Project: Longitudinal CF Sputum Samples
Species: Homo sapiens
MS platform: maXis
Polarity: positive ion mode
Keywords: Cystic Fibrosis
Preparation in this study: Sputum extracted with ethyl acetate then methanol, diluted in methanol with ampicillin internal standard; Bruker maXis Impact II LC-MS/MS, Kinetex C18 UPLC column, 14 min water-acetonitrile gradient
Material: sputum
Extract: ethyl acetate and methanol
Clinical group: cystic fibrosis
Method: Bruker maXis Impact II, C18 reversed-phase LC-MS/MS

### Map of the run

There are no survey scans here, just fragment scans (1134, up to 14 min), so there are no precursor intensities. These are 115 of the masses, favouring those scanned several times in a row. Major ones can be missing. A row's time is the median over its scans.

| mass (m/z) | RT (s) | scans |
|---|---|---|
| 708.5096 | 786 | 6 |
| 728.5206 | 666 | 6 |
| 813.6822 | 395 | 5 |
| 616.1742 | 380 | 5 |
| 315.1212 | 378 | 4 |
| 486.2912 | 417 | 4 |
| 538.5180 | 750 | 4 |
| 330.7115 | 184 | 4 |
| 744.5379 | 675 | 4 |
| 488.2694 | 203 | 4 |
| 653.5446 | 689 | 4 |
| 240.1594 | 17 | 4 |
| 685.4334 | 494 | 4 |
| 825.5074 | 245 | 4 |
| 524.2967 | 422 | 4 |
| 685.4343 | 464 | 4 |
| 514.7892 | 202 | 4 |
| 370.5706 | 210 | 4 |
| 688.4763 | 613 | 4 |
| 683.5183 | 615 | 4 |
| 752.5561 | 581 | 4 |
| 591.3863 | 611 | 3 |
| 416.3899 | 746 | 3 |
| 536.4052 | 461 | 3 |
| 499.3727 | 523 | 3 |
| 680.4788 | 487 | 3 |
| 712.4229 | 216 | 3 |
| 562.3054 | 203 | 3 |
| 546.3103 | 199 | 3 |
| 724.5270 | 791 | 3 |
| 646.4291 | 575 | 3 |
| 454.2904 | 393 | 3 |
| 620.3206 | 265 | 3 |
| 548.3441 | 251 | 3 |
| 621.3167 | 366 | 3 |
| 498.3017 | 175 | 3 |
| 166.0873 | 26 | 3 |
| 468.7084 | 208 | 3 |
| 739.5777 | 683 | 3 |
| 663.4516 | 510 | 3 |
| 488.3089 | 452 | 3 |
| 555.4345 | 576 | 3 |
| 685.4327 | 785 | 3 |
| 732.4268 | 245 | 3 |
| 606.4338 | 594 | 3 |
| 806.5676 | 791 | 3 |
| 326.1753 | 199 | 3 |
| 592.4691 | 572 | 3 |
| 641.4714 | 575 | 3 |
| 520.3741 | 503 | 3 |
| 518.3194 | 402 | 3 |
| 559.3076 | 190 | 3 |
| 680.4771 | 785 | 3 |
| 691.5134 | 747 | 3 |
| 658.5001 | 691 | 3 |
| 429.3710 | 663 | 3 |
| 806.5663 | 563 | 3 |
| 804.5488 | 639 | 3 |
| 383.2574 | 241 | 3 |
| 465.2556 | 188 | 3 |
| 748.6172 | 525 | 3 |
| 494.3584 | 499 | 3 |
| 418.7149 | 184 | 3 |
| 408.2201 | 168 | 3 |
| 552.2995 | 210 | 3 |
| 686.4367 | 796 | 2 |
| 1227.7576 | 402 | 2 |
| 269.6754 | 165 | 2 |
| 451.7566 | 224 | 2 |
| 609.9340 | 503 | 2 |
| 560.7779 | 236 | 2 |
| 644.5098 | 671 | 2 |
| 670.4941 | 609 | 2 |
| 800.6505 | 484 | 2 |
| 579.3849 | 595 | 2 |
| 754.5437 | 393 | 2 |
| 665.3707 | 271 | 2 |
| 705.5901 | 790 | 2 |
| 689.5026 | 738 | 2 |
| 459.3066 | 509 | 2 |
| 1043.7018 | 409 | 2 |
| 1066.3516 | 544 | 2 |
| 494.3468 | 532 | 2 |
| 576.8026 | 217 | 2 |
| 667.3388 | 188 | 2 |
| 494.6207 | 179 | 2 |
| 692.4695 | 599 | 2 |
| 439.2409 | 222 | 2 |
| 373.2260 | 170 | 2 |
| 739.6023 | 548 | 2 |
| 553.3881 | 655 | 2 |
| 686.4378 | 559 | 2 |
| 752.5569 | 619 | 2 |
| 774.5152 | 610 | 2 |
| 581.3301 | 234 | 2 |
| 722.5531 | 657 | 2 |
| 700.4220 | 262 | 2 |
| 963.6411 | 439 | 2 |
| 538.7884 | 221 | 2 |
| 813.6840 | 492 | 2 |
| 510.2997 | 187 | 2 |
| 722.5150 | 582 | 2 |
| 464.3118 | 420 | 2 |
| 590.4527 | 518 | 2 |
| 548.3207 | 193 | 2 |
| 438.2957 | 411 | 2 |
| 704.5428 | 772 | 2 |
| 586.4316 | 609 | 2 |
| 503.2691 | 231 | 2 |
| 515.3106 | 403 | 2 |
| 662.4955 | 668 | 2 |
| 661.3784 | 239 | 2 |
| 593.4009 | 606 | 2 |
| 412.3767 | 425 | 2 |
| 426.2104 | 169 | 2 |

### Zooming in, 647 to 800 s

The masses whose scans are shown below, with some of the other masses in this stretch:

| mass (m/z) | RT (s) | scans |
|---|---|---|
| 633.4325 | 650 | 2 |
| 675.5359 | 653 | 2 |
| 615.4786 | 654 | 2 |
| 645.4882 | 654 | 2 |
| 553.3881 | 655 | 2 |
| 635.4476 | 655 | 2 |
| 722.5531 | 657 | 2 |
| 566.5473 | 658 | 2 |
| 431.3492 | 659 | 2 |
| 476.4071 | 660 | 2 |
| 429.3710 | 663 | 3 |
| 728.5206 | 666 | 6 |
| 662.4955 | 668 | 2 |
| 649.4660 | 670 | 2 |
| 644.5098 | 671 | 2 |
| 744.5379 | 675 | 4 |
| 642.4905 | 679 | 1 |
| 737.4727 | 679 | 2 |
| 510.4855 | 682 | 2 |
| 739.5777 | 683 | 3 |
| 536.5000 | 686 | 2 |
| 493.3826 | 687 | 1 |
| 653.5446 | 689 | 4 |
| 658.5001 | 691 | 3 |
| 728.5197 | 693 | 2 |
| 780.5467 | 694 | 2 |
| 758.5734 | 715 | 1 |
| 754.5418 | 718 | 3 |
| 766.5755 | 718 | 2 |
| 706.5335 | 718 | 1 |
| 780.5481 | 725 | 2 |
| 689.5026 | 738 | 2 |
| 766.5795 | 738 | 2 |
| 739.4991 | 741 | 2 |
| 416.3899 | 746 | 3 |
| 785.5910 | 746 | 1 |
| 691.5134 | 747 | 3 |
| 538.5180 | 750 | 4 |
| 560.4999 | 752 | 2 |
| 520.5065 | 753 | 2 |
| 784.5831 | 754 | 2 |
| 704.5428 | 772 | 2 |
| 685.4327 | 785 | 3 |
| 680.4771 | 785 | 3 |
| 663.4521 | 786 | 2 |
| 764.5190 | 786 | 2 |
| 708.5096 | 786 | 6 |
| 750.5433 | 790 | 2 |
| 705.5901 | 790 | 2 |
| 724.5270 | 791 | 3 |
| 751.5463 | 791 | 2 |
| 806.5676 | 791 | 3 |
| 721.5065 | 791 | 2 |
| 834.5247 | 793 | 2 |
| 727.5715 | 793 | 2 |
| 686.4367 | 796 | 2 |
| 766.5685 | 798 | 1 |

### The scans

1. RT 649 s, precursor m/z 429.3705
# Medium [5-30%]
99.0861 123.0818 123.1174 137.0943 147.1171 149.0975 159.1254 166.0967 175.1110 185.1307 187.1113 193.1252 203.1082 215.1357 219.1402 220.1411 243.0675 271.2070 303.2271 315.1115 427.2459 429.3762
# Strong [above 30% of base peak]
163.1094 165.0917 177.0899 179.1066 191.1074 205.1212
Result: The ion is C29H49O2+.
Annotated peaks: m/z 123.1174 C9H15+; m/z 147.1171 C11H15+; m/z 165.0917 C10H13O2+; m/z 175.1110 C12H15O+; m/z 177.0899 C11H13O2+; m/z 179.1066 C11H15O2+; m/z 185.1307 C14H17+; m/z 187.1113 C13H15O+; m/z 191.1074 C12H15O2+; m/z 205.1212 C13H17O2+; m/z 271.2070 C19H27O+; m/z 429.3762 C29H49O2+ (precursor)

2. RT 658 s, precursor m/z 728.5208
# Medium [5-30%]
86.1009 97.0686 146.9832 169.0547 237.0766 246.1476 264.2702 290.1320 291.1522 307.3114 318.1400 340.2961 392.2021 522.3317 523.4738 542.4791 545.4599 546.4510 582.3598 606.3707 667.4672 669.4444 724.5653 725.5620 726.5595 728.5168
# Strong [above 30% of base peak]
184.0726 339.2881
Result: Likely the lipid PC 32:3 (C40H74NO8P, [M+H]+).
Annotated peaks: m/z 146.9832 C4H4O4P+; m/z 184.0726 C5H15NO4P+; m/z 237.0766 C12H13O5+; m/z 246.1476 C15H20NO2+; m/z 339.2881 C21H39O3+; m/z 546.4510 C34H60NO4+; m/z 667.4672 C38H68O7P+ loss of C2H7NO; m/z 669.4444 C37H66O8P+ loss of C3H9N; m/z 728.5168 C40H75NO8P+ (precursor)

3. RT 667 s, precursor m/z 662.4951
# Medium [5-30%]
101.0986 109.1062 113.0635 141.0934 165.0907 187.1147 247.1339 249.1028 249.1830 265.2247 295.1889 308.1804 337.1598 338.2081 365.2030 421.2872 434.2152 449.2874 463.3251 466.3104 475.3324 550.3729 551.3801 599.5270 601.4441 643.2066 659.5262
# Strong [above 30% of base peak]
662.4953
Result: Best ion formula, uncertain: C37H69NNaO7+. Another ion of the same compound would help confirm this.

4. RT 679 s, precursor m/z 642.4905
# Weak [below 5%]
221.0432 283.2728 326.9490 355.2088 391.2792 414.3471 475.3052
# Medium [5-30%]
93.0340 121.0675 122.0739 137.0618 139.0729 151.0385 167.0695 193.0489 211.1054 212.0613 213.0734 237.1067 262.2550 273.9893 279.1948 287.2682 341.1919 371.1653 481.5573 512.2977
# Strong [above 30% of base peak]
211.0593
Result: Best ion formula, uncertain: C36H68NO8+.
Annotated peaks: m/z 93.0340 C6H5O+; m/z 151.0385 C8H7O3+; m/z 167.0695 C9H11O3+; m/z 193.0489 C10H9O4+; m/z 211.0593 C10H11O5+; m/z 221.0432 C11H9O5+; m/z 279.1948 C17H27O3+; m/z 355.2088 C19H31O6+

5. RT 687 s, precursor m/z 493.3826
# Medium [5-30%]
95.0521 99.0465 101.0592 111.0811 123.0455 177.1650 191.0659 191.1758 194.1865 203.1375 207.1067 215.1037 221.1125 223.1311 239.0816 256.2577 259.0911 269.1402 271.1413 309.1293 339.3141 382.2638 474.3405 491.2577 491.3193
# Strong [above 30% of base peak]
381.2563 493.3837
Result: Best ion formula, uncertain: C28H54NaO5+. This scan alone may not settle the call. Much of the strong signal is not assigned to this ion.

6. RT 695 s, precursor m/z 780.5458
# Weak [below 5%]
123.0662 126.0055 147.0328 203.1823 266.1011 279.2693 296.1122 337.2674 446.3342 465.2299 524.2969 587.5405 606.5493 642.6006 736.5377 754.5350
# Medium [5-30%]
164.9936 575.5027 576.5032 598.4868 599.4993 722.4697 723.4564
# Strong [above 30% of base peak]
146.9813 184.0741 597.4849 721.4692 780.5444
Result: The ion is C42H80NNaO8P+. Likely class: Glycerophospholipids.
Annotated peaks: m/z 146.9813 C2H5NaO4P+; m/z 279.2693 C19H35O+; m/z 446.3342 C22H50NNaO4P+; m/z 642.6006 C39H80NO5+; m/z 780.5444 C42H80NNaO8P+ (precursor)

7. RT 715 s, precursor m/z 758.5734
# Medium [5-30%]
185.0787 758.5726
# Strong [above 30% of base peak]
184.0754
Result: [M+H]+ of PC 34:2, C42H80NO8P.
Annotated peaks: m/z 184.0754 C12H10NO+; m/z 758.5726 C42H81NO8P+ (precursor)

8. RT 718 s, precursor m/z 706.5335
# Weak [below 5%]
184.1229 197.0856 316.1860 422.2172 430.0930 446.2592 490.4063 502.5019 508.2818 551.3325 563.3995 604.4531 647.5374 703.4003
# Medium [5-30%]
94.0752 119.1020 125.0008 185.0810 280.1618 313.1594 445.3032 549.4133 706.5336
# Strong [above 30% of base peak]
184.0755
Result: Likely the lipid PC 30:0 (C38H76NO8P, [M+H]+).
Annotated peaks: m/z 184.0755 C12H10NO+; m/z 316.1860 C12H31NO6P+; m/z 706.5336 C38H77NO8P+ (precursor)

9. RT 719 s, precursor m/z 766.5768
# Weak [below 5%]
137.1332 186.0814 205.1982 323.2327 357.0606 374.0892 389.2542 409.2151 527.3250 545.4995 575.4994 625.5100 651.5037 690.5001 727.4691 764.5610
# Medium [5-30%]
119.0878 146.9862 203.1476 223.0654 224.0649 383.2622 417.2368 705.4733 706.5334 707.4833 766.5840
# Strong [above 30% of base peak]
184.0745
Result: Best ion formula, uncertain: C44H81NO7P+. Likely class: Glycerophospholipids. This scan alone may not settle the call.
Annotated peaks: m/z 137.1332 C10H17+; m/z 417.2368 C21H38O6P+

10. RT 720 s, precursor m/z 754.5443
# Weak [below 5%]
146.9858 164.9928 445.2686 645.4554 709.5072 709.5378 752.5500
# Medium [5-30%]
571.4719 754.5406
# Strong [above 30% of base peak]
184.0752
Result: Likely the lipid SM 36:6;O3 (C41H73N2O7P, [M+NH4]+).
Annotated peaks: m/z 184.0752 C12H10NO+; m/z 754.5406 C41H77N3O7P+ (precursor)

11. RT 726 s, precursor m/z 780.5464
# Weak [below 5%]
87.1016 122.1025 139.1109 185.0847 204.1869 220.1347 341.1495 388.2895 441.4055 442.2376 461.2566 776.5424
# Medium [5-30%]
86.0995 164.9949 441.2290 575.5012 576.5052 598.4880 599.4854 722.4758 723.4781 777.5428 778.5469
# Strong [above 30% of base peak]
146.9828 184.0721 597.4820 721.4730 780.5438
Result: The ion is C42H80NNaO8P+. Likely class: Glycerophospholipids.
Annotated peaks: m/z 146.9828 C4H4O4P+; m/z 598.4880 C33H70NNaO4P+; m/z 721.4730 C39H71NaO8P+ loss of C3H9N; m/z 780.5438 C42H80NNaO8P+ (precursor)

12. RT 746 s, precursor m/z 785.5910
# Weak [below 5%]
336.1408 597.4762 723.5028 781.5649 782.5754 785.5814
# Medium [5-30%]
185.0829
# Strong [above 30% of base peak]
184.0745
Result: Tentatively the lipid PC 36:3 (C44H82NO8P, [M+H]+). The selected precursor is its M+1 isotope peak.

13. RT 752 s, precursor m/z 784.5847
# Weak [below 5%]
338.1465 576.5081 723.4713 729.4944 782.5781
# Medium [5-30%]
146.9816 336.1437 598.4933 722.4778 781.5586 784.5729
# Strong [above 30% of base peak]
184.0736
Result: C44H83NO8P+; most likely C44H82NO8P as [M+H]+. No structure assigned. Likely class: Glycerophospholipids.
Annotated peaks: m/z 184.0736 C5H15NO4P+; m/z 576.5081 C33H71NO4P+; m/z 598.4933 C35H69NO4P+

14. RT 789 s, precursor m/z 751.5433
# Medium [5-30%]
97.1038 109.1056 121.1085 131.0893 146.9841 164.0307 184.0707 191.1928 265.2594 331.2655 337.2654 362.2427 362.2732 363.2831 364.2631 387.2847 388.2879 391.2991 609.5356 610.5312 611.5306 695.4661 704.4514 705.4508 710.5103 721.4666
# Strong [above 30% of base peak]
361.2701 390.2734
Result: Best ion formula, uncertain: C43H77NO7P+. Likely class: Glycerophospholipids. The selected precursor is its M+1 isotope peak.

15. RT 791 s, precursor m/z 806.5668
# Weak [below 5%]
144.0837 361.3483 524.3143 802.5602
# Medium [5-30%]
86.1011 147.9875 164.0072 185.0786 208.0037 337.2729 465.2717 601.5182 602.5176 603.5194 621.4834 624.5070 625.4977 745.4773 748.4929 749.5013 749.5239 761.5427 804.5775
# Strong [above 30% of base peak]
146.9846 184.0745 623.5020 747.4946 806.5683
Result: The ion is C44H82NNaO8P+. Likely class: Glycerophospholipids.
Annotated peaks: m/z 146.9846 C4H4O4P+; m/z 164.0072 C2H8NNaO4P+; m/z 361.3483 C25H45O+; m/z 747.4946 C41H73NaO8P+ loss of C3H9N; m/z 748.4929 C40H72NNaO8P+ loss of C4H10; m/z 761.5427 C43H79NaO7P+ loss of CH3NO; m/z 806.5683 C44H82NNaO8P+ (precursor)

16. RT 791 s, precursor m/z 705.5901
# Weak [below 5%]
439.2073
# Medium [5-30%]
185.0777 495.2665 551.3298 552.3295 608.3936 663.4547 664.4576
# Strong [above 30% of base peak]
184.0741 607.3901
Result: sphingomyelin; SM 34:0;O2; C39H81N2O6P; [M+H]+.

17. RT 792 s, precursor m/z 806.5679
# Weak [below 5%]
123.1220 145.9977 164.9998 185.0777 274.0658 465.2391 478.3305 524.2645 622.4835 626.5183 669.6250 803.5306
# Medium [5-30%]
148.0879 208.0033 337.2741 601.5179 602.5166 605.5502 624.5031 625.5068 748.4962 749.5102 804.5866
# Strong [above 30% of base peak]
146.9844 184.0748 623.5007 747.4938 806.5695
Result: C46H81NO8P+; most likely C46H80NO8P as [M+H]+. No structure assigned. Likely class: Glycerophospholipids.
Annotated peaks: m/z 146.9844 C4H4O4P+; m/z 184.0748 C12H10NO+; m/z 337.2741 C21H37O3+; m/z 465.2391 C25H38O6P+; m/z 478.3305 C24H49NO6P+; m/z 601.5179 C39H69O4+; m/z 605.5502 C39H73O4+; m/z 747.4938 C43H72O8P+ loss of C3H9N; m/z 749.5102 C43H74O8P+ loss of C3H7N; m/z 806.5695 C46H81NO8P+ (precursor)

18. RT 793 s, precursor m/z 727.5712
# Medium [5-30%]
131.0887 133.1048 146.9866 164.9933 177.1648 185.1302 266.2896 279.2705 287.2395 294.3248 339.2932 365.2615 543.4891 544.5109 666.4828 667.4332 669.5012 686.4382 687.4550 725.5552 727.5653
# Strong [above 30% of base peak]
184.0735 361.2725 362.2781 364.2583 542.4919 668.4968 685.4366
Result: Appears at about the same time as scan 16, and the two masses fit one molecule, C39H81N2O6P, as [M+H]+ there and [M+Na]+ here. Likely the lipid SM 34:0;O2 (C39H81N2O6P, [M+Na]+). Another ion of the same compound would help confirm this.
Annotated peaks: m/z 668.4968 C36H72NNaO6P+ loss of C3H9N; m/z 727.5653 C39H81N2NaO6P+ (precursor)

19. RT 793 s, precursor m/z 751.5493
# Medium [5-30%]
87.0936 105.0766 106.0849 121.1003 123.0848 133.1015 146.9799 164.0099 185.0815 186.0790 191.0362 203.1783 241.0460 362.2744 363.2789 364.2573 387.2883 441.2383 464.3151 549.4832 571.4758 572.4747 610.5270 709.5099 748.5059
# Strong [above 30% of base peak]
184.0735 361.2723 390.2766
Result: Small ions: 133.1015 C10H13+, 106.0849 C4H12NO2+. No confident formula. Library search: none.

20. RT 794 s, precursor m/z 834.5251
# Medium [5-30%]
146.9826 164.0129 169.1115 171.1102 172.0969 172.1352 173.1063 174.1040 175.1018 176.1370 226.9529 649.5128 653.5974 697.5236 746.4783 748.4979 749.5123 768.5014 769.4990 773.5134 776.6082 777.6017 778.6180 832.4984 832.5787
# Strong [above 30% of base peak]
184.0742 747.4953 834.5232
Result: Best ion formula, uncertain: C46H77NO10P+. Likely class: Glycerophospholipids.
Annotated peaks: m/z 146.9826 C4H4O4P+; m/z 172.0969 C8H14NO3+; m/z 747.4953 C43H72O8P+ loss of C3H5NO2; m/z 769.4990 C42H74O10P+ loss of C4H3N; m/z 834.5232 C46H77NO10P+ (precursor)

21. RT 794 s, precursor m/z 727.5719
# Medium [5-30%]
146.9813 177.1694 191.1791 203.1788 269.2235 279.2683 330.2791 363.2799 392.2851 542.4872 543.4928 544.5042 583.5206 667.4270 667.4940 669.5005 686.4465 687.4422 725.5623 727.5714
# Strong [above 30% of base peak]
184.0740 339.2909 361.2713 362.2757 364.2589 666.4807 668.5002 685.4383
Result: Comes out with scan 16, and the two masses fit one molecule, C39H81N2O6P, as [M+H]+ there and [M+Na]+ here. Likely the lipid SM 34:0;O2 (C39H81N2O6P, [M+Na]+). Another ion of the same compound would help confirm this.
Annotated peaks: m/z 146.9813 C2H5NaO4P+; m/z 191.1791 C14H23+; m/z 203.1788 C15H23+; m/z 279.2683 C19H35O+; m/z 330.2791 C22H36NO+; m/z 668.5002 C36H72NNaO6P+ loss of C3H9N; m/z 727.5714 C39H81N2NaO6P+ (precursor)

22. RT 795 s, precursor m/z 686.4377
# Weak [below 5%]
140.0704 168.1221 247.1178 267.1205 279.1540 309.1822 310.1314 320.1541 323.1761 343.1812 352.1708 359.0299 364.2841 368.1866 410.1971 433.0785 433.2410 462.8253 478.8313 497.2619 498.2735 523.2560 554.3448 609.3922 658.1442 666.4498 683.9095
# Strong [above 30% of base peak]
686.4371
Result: Best ion formula, uncertain: C36H65NO9P+. This scan alone may not settle the call.
Annotated peaks: m/z 140.0704 C7H10NO2+; m/z 247.1178 C11H19O6+; m/z 267.1205 C14H19O5+; m/z 352.1708 C25H22NO+; m/z 364.2841 C22H38NO3+; m/z 368.1866 C22H26NO4+; m/z 497.2619 C26H42O7P+; m/z 609.3922 C34H58O7P+ loss of C2H7NO2; m/z 686.4371 C36H65NO9P+ (precursor)

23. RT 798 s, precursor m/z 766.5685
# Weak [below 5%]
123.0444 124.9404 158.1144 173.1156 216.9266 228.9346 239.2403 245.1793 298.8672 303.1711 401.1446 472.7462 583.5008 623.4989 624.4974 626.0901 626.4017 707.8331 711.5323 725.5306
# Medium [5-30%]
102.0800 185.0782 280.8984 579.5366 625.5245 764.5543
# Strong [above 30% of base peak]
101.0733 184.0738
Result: ether phosphatidylcholine; PC O-36:5; C44H80NO7P; [M+H]+.
Annotated peaks: m/z 123.0444 C7H7O2+; m/z 624.4974 C33H71NO7P+

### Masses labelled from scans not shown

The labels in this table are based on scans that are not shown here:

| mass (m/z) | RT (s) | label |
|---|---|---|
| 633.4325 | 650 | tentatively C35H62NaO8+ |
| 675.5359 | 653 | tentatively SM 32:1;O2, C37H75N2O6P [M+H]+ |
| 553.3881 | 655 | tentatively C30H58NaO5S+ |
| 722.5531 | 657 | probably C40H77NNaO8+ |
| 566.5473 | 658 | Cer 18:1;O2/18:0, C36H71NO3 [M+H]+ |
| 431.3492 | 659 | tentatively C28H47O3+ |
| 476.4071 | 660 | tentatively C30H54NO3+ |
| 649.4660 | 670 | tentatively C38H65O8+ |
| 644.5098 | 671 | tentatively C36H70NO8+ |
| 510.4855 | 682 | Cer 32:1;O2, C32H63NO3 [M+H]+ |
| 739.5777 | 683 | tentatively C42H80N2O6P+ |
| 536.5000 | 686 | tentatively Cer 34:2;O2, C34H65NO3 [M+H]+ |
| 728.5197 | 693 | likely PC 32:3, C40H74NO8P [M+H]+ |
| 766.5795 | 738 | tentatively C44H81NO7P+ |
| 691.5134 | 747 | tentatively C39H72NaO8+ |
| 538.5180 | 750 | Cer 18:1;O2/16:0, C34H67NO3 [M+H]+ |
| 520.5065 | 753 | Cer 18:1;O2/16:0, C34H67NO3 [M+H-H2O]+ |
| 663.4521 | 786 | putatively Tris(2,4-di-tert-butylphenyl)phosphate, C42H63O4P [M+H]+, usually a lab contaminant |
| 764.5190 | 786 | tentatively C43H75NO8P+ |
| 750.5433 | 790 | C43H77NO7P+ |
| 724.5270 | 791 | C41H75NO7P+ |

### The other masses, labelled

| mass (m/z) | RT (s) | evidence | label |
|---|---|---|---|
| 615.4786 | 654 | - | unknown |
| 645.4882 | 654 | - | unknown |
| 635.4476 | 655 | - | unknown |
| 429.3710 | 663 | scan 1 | C29H49O2+ |
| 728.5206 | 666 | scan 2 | likely PC 32:3, C40H74NO8P [M+H]+ |
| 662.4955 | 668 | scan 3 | tentatively C37H69NNaO7+ |
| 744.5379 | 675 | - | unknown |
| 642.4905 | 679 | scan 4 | tentatively C36H68NO8+ |
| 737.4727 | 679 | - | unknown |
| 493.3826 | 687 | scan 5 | tentatively C28H54NaO5+ (the spectrum may be mixed) |
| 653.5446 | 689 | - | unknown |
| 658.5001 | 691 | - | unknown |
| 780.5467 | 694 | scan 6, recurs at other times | C42H80NNaO8P+ (perhaps background, or a peak's tail) |
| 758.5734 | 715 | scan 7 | PC 34:2, C42H80NO8P [M+H]+ |
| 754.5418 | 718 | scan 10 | likely SM 36:6;O3, C41H73N2O7P [M+NH4]+ |
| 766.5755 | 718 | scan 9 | tentatively C44H81NO7P+ |
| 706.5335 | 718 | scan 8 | likely PC 30:0, C38H76NO8P [M+H]+ |
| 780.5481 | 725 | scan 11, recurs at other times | C42H80NNaO8P+ (perhaps background, or a peak's tail) |
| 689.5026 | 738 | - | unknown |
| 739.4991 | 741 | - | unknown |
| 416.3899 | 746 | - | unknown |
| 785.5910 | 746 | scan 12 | perhaps an isotope peak of C44H83NO8P+ |
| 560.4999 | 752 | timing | probably [M+Na]+ of the molecule that gives 538.5180 (Cer 18:1;O2/16:0) |
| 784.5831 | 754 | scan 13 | probably C44H82NO8P [M+H]+ |
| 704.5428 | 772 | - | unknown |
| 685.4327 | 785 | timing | probably [M+Na]+ of the molecule that gives 663.4521 (putatively Tris(2,4-di-tert-butylphenyl)phosphate), usually a lab contaminant |
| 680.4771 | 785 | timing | probably [M+NH4]+ of the molecule that gives 663.4521 (putatively Tris(2,4-di-tert-butylphenyl)phosphate), usually a lab contaminant |
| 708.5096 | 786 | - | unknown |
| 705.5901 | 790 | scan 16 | SM 34:0;O2, C39H81N2O6P [M+H]+ |
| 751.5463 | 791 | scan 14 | perhaps an isotope peak of C43H77NO7P+ |
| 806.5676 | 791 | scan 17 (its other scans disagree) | probably C46H80NO8P [M+H]+ |
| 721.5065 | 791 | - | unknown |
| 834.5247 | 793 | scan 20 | tentatively C46H77NO10P+ |
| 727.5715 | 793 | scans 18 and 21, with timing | probably [M+Na]+ of the molecule that gives 705.5901 (SM 34:0;O2) |
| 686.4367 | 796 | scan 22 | tentatively C36H65NO9P+ |
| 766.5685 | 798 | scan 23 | PC O-36:5, C44H80NO7P [M+H]+ |

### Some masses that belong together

- At 750 s, 2 masses probably come from one molecule, Cer 18:1;O2/16:0 (C34H67NO3): 538.5180 [M+H]+ and 560.4999 [M+Na]+.
- At 786 s, 3 masses probably come from one molecule, putatively Tris(2,4-di-tert-butylphenyl)phosphate (C42H63O4P), usually a lab contaminant: 663.4521 [M+H]+, 685.4327 [M+Na]+ and 680.4771 [M+NH4]+.
- At 790 s, 2 masses probably come from one molecule, SM 34:0;O2 (C39H81N2O6P): 705.5901 [M+H]+ and 727.5715 [M+Na]+.